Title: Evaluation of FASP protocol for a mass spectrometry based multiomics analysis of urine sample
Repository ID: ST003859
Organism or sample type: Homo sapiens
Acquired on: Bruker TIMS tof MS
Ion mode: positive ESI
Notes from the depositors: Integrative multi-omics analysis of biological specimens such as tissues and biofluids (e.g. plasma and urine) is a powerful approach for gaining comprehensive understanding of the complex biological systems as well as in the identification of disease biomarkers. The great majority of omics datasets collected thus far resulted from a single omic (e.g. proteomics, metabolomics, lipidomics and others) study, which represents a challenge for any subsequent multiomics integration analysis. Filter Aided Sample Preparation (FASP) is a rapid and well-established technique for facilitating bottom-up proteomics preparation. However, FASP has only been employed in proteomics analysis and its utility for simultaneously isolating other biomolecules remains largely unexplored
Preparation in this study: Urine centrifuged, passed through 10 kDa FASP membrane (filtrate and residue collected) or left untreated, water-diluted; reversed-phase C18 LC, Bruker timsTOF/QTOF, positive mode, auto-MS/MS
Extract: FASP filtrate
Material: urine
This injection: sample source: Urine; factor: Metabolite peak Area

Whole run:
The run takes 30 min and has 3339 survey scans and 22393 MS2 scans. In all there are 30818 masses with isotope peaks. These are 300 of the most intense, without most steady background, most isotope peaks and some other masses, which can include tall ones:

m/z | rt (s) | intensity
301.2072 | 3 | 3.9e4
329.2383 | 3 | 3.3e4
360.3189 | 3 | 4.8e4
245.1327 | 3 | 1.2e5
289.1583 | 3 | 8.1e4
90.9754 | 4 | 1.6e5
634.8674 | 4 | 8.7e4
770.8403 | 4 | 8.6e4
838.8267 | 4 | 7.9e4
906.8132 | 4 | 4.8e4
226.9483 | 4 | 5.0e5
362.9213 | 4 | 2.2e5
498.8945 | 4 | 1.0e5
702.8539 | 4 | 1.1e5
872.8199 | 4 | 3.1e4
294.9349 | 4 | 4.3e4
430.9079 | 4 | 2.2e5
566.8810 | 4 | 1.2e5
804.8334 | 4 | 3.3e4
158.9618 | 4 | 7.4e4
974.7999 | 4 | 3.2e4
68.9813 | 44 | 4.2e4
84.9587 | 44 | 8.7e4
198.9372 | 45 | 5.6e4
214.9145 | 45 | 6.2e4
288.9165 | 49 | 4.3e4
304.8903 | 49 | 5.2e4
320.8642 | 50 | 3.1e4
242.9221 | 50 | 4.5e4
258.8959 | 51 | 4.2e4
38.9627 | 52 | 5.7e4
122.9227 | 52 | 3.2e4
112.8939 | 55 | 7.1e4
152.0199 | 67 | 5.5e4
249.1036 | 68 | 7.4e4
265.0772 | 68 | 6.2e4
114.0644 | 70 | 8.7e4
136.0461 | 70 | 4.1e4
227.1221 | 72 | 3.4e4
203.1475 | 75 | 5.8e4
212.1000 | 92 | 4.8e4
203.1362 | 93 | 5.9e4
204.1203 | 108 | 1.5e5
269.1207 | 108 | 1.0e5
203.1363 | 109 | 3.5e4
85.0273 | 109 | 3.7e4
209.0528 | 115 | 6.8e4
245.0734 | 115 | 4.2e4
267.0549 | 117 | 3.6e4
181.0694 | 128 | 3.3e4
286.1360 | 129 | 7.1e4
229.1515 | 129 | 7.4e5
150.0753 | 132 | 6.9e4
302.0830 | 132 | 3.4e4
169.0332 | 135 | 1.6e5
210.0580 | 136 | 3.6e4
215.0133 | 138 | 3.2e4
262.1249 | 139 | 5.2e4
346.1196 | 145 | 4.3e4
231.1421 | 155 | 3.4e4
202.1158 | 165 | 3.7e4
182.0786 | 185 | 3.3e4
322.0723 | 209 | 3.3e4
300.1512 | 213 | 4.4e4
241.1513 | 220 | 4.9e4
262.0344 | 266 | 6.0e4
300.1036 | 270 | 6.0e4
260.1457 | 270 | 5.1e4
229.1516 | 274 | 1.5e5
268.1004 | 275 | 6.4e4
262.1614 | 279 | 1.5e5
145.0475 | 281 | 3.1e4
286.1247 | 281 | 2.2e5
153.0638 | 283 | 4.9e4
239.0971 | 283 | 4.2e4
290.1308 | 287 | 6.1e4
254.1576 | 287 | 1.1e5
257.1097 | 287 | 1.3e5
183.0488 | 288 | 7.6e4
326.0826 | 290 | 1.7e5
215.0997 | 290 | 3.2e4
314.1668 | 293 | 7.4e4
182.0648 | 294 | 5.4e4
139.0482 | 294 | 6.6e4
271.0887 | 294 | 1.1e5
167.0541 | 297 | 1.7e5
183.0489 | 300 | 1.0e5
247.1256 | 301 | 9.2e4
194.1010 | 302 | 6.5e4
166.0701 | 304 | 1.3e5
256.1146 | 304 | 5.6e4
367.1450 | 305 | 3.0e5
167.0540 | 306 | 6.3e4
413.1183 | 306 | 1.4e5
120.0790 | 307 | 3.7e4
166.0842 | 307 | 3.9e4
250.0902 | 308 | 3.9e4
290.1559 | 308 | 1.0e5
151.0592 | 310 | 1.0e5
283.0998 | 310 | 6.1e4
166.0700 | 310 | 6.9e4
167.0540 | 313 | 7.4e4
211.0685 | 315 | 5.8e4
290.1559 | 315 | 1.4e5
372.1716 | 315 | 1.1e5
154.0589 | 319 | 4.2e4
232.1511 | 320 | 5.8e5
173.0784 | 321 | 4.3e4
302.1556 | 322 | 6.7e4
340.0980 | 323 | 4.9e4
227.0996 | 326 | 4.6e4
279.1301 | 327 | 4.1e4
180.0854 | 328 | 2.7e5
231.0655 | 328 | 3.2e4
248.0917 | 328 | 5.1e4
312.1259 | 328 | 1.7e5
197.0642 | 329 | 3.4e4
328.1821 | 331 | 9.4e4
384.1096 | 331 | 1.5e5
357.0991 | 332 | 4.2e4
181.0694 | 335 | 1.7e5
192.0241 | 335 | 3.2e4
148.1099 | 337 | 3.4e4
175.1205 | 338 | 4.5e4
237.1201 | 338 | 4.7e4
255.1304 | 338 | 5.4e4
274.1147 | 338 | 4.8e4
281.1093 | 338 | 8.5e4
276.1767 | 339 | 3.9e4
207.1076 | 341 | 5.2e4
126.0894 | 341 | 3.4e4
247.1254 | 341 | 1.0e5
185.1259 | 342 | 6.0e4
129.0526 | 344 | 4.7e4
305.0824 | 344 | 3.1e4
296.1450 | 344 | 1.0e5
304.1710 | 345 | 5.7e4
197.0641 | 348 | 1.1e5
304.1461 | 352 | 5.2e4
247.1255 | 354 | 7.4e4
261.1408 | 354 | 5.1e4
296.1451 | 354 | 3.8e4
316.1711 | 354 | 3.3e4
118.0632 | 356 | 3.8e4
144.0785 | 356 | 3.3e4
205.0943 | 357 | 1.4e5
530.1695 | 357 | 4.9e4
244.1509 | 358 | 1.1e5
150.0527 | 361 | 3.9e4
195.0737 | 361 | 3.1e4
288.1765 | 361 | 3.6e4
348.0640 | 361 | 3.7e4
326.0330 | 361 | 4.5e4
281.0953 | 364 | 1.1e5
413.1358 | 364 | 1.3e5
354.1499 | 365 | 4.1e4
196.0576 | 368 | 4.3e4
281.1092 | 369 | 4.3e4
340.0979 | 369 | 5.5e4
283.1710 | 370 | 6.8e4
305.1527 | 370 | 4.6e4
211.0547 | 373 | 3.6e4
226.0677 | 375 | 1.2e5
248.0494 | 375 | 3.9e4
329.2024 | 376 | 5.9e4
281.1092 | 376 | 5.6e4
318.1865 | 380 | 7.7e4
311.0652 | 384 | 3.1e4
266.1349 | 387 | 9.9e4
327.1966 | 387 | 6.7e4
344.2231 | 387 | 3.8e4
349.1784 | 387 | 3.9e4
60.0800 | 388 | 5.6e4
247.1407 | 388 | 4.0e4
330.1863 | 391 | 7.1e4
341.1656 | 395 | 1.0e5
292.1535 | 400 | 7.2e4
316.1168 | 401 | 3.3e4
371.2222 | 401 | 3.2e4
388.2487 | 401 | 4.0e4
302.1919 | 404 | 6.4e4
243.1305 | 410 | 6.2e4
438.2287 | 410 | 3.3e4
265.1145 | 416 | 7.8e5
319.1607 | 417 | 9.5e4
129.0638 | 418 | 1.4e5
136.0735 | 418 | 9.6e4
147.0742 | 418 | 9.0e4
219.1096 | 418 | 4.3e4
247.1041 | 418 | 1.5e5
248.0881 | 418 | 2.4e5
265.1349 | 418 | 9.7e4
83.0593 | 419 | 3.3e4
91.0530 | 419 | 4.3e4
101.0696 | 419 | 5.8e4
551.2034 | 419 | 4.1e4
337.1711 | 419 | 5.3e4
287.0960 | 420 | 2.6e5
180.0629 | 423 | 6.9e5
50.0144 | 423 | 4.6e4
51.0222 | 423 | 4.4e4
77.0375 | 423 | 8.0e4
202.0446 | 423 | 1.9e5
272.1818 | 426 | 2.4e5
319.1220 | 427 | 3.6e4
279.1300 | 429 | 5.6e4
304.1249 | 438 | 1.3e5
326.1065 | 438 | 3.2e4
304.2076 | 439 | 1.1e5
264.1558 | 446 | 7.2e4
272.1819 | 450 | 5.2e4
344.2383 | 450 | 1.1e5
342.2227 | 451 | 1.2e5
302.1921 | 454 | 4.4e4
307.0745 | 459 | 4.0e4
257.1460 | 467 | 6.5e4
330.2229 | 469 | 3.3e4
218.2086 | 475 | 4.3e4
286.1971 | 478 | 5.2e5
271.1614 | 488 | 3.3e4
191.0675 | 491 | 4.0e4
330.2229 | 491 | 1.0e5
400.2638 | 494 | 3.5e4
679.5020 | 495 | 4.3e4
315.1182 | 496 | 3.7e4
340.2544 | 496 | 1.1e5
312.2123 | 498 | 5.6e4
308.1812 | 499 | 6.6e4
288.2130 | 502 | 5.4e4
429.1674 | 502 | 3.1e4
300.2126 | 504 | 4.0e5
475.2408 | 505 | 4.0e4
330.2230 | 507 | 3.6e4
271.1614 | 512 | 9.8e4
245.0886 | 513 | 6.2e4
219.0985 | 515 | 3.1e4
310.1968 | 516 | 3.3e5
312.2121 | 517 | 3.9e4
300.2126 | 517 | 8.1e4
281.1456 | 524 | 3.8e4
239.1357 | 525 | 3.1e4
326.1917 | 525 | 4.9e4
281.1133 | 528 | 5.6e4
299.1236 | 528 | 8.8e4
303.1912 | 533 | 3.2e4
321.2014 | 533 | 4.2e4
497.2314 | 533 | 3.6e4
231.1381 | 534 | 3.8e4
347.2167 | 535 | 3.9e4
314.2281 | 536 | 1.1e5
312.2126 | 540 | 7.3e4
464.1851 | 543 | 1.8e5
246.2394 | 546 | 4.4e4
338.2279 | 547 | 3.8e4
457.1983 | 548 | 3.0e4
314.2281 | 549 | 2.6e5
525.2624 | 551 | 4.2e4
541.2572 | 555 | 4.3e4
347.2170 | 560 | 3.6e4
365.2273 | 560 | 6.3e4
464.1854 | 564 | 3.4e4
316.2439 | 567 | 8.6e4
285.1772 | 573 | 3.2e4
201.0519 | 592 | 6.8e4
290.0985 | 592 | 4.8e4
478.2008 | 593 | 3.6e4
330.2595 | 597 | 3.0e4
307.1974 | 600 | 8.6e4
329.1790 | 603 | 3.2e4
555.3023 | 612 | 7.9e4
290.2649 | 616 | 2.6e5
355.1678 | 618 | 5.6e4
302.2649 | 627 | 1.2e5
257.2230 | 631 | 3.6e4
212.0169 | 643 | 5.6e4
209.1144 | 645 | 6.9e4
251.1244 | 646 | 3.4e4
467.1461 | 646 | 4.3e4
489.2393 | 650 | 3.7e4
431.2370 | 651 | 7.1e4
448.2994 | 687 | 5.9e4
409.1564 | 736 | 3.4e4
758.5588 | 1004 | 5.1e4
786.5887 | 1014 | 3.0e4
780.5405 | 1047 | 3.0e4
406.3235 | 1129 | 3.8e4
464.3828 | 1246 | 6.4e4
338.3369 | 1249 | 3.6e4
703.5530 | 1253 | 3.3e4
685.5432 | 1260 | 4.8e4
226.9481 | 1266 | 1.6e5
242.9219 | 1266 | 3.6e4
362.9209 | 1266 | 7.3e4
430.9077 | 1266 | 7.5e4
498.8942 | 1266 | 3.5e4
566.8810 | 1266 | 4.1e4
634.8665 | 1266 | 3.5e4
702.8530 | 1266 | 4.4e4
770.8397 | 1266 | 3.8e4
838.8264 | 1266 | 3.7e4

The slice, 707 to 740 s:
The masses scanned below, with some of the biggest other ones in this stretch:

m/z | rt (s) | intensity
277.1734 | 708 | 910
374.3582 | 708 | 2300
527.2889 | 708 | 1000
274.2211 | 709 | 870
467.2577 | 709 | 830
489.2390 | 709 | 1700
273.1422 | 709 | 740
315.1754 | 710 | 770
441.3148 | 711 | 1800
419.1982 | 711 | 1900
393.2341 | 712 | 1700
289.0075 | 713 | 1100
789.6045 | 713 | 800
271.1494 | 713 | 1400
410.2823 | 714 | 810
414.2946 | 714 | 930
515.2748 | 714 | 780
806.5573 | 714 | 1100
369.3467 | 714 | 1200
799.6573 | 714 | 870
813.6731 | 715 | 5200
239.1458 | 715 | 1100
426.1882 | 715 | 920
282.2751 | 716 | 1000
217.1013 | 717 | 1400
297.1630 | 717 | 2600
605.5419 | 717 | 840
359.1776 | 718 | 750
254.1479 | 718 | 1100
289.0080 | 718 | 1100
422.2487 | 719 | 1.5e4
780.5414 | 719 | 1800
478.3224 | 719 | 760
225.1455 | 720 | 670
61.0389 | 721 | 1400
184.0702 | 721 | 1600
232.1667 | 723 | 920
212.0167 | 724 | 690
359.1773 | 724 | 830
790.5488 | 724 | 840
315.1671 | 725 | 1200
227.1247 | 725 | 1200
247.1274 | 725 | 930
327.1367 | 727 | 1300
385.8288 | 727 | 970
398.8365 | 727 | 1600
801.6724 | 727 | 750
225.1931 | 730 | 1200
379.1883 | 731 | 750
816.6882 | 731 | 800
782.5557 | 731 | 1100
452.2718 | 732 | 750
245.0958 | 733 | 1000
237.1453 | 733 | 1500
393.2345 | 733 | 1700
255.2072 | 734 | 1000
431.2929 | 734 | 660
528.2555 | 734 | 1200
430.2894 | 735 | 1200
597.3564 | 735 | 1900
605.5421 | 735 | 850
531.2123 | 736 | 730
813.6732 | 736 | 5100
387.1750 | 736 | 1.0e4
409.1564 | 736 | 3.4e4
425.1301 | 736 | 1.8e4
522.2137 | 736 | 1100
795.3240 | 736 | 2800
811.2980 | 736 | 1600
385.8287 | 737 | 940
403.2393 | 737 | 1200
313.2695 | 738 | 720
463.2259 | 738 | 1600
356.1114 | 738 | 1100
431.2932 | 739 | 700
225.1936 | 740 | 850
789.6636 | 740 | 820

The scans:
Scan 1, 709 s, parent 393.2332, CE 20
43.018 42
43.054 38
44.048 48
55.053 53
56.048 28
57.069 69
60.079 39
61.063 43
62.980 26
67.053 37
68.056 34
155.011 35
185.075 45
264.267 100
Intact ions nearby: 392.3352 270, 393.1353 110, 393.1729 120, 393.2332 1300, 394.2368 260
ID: Small ions: 61.063 C3H9O+, 60.079 C3H10N+, 57.069 C4H9+, 56.048 C3H6N+, 55.053 C4H7+, 44.048 C2H6N+, 43.054 C3H7+, 43.018 C2H3O+. No confident formula. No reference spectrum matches.

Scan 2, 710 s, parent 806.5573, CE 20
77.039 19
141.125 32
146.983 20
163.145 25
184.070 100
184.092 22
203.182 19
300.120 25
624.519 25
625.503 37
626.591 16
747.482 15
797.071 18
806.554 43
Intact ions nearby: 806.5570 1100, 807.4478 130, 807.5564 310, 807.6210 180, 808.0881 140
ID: Ion formula probably C46H81NO8P+. A better scan would help confirm this. (p = 0.79).
Peak formulas, by exact mass: 163.145 C12H19+ | 146.983 C4H4O4P+ | 141.125 C9H17O+ | 77.039 C6H5+

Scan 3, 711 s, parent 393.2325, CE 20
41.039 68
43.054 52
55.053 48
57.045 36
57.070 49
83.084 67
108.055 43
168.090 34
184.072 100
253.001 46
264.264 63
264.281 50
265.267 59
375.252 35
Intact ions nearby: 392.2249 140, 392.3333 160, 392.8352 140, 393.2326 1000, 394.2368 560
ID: Small ions: 83.084 C6H11+, 57.070 C4H9+, 57.045 C2H5N2+, 55.053 C4H7+, 43.054 C3H7+, 41.039 C3H5+. No confident formula. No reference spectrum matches.

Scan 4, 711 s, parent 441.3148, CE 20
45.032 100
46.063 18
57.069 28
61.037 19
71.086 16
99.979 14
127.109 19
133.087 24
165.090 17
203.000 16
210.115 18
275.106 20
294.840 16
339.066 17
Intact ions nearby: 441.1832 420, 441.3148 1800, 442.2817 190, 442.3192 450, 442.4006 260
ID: Small ions: 71.086 C5H11+, 57.069 C4H9+, 46.063 C2H8N+, 45.032 C2H5O+. No confident formula. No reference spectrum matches.

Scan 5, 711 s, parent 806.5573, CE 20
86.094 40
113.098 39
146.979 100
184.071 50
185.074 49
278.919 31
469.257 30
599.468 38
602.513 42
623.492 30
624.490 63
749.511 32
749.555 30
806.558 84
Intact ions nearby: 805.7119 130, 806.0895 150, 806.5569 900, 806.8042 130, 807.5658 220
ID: Ion formula probably C46H81NO8P+. A better scan would help confirm this. (p = 0.77).
Peak formulas, by exact mass: 806.558 precursor | 749.511 C43H74O8P+ (C3H7N lost) | 602.513 C38H68NO4+ | 184.071 C5H15NO4P+ | 86.094 C5H12N+

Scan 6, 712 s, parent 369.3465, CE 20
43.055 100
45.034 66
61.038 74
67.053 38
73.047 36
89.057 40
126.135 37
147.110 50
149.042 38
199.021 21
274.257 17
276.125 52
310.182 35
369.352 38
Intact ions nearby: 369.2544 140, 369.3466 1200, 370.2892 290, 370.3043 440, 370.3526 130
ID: Small ions: 147.110 C6H15N2O2+, 45.034 C2H5O+, 43.055 C3H7+. Formula candidates: C22H45N2O2+, score 0.31. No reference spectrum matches.

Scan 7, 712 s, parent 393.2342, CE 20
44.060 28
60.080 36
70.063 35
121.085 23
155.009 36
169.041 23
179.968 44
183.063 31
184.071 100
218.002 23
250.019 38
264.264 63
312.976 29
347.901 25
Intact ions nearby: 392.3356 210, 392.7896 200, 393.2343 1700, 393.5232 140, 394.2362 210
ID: Small ions: 121.085 C5H13O3+, 60.080 C3H10N+. No confident formula. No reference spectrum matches.

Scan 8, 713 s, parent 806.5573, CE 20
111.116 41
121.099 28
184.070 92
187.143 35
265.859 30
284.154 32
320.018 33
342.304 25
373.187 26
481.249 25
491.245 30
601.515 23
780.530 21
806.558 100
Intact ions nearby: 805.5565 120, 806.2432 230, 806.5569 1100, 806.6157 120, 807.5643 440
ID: Ion formula probably C46H81NO8P+. A better scan would help confirm this. (p = 0.77).
Peak formulas, by exact mass: 806.558 precursor | 184.070 C5H15NO4P+ | 121.099 C9H13+ | 111.116 C8H15+

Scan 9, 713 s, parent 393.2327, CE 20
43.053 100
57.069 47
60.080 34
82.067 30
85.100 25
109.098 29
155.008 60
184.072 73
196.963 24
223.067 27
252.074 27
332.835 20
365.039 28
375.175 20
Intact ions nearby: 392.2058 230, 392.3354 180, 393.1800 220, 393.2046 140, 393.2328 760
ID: Small ions: 85.100 C6H13+, 60.080 C3H10N+, 57.069 C4H9+, 43.053 C3H7+. No confident formula. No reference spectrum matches.

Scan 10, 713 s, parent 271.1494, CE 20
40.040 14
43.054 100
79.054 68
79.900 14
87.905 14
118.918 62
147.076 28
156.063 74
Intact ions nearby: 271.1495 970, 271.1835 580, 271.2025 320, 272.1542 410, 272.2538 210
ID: Small ions: 43.054 C3H7+. No confident formula. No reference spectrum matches. The spectrum may be mixed.

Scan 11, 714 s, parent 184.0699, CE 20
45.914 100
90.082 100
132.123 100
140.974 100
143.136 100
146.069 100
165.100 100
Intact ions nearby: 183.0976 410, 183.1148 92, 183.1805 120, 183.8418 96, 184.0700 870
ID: Ion formula C5H15NO4P+; adduct and structure open. May be an in-source fragment. Some main peaks are unassigned, so the spectrum may be mixed.

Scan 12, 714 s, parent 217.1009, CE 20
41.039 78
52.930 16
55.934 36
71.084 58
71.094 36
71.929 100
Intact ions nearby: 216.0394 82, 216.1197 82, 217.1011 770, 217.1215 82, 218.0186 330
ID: Small ions: 71.084 C5H11+, 41.039 C3H5+. No confident formula. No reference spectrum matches.

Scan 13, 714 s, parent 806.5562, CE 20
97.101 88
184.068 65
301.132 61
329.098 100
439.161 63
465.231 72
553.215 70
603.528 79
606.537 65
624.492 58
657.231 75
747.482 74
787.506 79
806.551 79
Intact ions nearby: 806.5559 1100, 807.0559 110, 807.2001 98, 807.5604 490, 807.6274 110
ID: Neutral losses: C3H9N to 747.482. Small ions: 97.101 C7H13+. No confident formula. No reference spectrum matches.

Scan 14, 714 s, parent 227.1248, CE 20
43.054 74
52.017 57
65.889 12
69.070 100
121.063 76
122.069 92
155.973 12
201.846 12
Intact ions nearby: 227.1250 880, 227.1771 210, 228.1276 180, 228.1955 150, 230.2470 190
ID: Small ions: 69.070 C5H9+, 52.017 C3H2N+, 43.054 C3H7+. No confident formula. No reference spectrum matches.

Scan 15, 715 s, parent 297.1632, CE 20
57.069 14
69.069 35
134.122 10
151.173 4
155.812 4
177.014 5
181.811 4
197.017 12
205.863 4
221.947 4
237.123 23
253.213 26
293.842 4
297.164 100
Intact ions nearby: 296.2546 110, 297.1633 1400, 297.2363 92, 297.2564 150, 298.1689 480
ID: Small ions: 69.069 C5H9+, 57.069 C4H9+. No confident formula. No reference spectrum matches.

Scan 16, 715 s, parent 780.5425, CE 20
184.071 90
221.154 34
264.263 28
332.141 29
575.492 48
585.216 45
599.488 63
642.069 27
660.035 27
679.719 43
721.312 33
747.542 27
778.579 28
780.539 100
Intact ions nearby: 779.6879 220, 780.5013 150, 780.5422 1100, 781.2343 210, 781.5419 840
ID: Ion formula C42H80NNaO8P+; adduct and structure open. Another ion of the same compound would help confirm this.

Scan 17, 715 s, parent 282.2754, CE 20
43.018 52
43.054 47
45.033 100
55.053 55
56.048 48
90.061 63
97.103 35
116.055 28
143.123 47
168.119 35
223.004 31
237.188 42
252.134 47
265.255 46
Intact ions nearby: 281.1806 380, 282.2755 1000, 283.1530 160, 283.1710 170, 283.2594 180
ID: Small ions: 56.048 C3H6N+, 55.053 C4H7+, 45.033 C2H5O+, 43.054 C3H7+, 43.018 C2H3O+. No confident formula. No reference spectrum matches.

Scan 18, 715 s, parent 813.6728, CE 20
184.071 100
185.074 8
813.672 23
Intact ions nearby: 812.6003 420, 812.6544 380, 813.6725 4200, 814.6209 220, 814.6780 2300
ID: Likely the lipid SM 42:2;O2 (C47H93N2O6P, [M+H]+). A better scan would help confirm this. (p = 0.85).
Peak formulas, by exact mass: 813.672 precursor | 184.071 C5H15NO4P+

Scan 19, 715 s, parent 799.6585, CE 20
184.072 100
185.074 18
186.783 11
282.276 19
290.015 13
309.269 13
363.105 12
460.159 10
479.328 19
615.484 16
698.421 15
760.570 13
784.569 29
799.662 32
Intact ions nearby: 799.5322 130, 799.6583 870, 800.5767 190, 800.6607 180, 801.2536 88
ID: Ion formula probably C46H92N2O6P+. (p = 0.58).
Peak formulas, by exact mass: 799.662 precursor | 615.484 C34H68N2O5P+ | 479.328 C23H48N2O6P+ | 282.276 C18H36NO+ | 184.072 C5H15NO4P+

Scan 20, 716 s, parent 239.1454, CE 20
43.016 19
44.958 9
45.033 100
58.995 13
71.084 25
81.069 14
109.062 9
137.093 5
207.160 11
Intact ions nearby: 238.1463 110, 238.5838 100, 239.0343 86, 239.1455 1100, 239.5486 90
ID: Small ions: 71.084 C5H11+, 45.033 C2H5O+, 43.016 C2H3O+. Formula candidates: C14H23OS+, score 0.33; C10H23O6+, score 0.15. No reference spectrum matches.

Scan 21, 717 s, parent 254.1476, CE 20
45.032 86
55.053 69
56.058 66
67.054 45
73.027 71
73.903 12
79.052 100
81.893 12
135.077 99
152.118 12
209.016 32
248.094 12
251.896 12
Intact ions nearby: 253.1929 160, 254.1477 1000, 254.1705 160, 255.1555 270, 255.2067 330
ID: Small ions: 73.027 C3H5O2+, 55.053 C4H7+, 45.032 C2H5O+. No confident formula. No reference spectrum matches.

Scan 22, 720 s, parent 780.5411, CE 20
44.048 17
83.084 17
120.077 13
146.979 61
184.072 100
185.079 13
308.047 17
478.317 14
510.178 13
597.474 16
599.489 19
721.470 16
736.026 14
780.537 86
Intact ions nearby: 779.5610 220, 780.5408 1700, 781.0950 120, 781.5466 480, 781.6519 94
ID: Neutral losses: C3H9N to 721.470. Small ions: 83.084 C6H11+, 44.048 C2H6N+. No confident formula. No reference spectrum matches.

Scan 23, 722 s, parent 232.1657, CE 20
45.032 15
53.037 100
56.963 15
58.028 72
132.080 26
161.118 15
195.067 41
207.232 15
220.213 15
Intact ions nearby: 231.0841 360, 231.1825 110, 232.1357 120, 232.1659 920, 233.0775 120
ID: Small ions: 58.028 C2H4NO+, 45.032 C2H5O+. No confident formula. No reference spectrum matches.

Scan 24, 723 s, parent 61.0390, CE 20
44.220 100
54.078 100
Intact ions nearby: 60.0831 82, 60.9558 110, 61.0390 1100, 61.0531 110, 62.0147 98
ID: Ion formula probably CH5N2O+. A better scan would help confirm this. Some main peaks are unassigned, so the spectrum may be mixed.

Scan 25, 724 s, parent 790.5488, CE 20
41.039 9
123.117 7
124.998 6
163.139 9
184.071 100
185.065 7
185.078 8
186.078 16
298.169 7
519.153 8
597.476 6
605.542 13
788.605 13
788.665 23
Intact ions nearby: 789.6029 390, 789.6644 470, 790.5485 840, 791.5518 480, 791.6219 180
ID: Ion formula probably C42H81NO10P+. (p = 0.58).
Peak formulas, by exact mass: 185.078 C9H13O4+ | 185.065 C5H13O7+ | 184.071 C5H15NO4P+ | 124.998 C2H6O4P+ | 123.117 C9H15+ | 41.039 C3H5+

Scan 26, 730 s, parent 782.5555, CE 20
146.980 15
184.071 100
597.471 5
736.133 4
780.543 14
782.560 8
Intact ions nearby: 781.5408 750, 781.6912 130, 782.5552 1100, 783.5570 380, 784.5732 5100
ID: Ion formula probably C44H81NO8P+. (p = 0.70). Likely class: Glycerophospholipids.
Peak formulas, by exact mass: 782.560 precursor | 184.071 C5H15NO4P+

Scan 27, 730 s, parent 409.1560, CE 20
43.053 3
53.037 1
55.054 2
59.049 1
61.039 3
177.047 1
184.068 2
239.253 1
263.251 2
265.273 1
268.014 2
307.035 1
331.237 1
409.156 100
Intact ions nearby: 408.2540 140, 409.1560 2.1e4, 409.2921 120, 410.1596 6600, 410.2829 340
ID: Ion formula probably C22H26NaO6+. Another ion of the same compound would help confirm this.

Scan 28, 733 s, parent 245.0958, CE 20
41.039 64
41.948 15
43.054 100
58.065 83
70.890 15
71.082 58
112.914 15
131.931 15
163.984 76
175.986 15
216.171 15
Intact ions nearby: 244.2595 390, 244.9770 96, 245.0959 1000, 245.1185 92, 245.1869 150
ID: Small ions: 58.065 C3H8N+, 43.054 C3H7+, 41.039 C3H5+. No confident formula. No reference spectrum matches.

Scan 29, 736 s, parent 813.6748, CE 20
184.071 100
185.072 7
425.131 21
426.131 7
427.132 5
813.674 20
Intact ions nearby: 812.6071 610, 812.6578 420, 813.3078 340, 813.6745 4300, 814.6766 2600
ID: [M+H]+ of SM 42:2;O2, C47H93N2O6P (rule-based lipid annotation). Sum composition; the individual chains are not resolved.
Peak formulas, by exact mass: 813.674 precursor | 184.071 C5H15NO4P+

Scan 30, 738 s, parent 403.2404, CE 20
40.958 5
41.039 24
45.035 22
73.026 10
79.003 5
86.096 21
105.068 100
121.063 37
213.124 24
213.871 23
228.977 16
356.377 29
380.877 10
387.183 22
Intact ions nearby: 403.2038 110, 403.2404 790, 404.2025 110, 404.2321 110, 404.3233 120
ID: Small ions: 86.096 C5H12N+, 73.026 C3H5O2+, 41.039 C3H5+. Often a marker: 86.096 (leucine or isoleucine immonium); isomers are possible. No confident formula. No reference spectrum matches. The spectrum may be mixed.

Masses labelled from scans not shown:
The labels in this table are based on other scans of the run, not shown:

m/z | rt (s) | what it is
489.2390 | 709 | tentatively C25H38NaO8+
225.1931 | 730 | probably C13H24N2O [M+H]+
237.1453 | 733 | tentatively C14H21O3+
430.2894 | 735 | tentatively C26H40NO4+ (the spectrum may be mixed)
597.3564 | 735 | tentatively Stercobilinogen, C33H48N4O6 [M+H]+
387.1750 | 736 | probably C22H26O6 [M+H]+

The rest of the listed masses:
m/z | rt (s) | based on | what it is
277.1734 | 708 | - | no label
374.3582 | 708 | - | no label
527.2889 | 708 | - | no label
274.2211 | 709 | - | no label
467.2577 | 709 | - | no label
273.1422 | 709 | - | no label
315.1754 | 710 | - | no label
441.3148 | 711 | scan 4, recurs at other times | no label (perhaps background, or a peak's tail)
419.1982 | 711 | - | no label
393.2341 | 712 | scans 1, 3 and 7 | no label
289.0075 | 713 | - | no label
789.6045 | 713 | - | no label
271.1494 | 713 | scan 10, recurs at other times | no label (perhaps background, or a peak's tail)
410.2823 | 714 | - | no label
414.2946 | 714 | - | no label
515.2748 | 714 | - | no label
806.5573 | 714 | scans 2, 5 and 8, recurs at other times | tentatively C46H81NO8P+ (perhaps background, or a peak's tail)
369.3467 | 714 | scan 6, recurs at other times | no label (perhaps background, or a peak's tail)
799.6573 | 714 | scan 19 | tentatively C46H92N2O6P+
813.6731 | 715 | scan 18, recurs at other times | likely SM 42:2;O2, C47H93N2O6P [M+H]+ (perhaps background, or a peak's tail)
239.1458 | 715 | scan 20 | no label
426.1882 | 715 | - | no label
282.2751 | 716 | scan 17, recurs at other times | no label (perhaps background, or a peak's tail)
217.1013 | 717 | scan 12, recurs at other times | no label (perhaps background, or a peak's tail)
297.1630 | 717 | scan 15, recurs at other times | no label (perhaps background, or a peak's tail)
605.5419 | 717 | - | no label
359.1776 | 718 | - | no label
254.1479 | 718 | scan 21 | no label
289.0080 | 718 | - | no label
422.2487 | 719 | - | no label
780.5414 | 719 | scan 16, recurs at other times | probably C42H80NNaO8P+ (perhaps background, or a peak's tail)
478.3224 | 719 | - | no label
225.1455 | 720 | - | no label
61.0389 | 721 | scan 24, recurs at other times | tentatively CH5N2O+ (the spectrum may be mixed) (perhaps background, or a peak's tail)
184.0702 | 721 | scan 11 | probably C5H15NO4P+ (the spectrum may be mixed)
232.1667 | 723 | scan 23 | no label
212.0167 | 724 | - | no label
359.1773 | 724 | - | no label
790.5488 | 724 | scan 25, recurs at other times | tentatively C42H81NO10P+ (perhaps background, or a peak's tail)
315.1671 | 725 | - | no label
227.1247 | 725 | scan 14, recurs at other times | no label (perhaps background, or a peak's tail)
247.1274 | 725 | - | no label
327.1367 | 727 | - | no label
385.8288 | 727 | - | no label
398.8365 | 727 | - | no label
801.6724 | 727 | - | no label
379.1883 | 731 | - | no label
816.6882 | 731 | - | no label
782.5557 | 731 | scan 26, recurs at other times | tentatively C44H81NO8P+ (perhaps background, or a peak's tail)
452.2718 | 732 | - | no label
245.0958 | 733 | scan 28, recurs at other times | no label (perhaps background, or a peak's tail)
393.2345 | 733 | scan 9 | no label
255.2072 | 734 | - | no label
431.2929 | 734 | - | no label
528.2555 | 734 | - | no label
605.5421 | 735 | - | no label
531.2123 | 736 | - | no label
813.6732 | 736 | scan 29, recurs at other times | SM 42:2;O2, C47H93N2O6P [M+H]+ (perhaps background, or a peak's tail)
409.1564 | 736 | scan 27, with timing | probably [M+Na]+ of the molecule that gives 387.1750 (C22H26O6)
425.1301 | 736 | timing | probably [M+K]+ of the molecule that gives 387.1750 (C22H26O6)
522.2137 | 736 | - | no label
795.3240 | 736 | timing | probably [2M+Na]+ of the molecule that gives 387.1750 (C22H26O6)
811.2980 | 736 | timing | probably [2M+K]+ of the molecule that gives 387.1750 (C22H26O6)
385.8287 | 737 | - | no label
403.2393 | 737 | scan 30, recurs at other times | no label (perhaps background, or a peak's tail)
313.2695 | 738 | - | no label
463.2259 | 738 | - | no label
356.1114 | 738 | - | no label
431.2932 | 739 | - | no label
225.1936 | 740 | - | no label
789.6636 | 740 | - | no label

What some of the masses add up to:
- At 736 s, 5 masses probably come from one molecule, C22H26O6: 387.1750 [M+H]+, 409.1564 [M+Na]+, 425.1301 [M+K]+, 795.3240 [2M+Na]+ and 811.2980 [2M+K]+.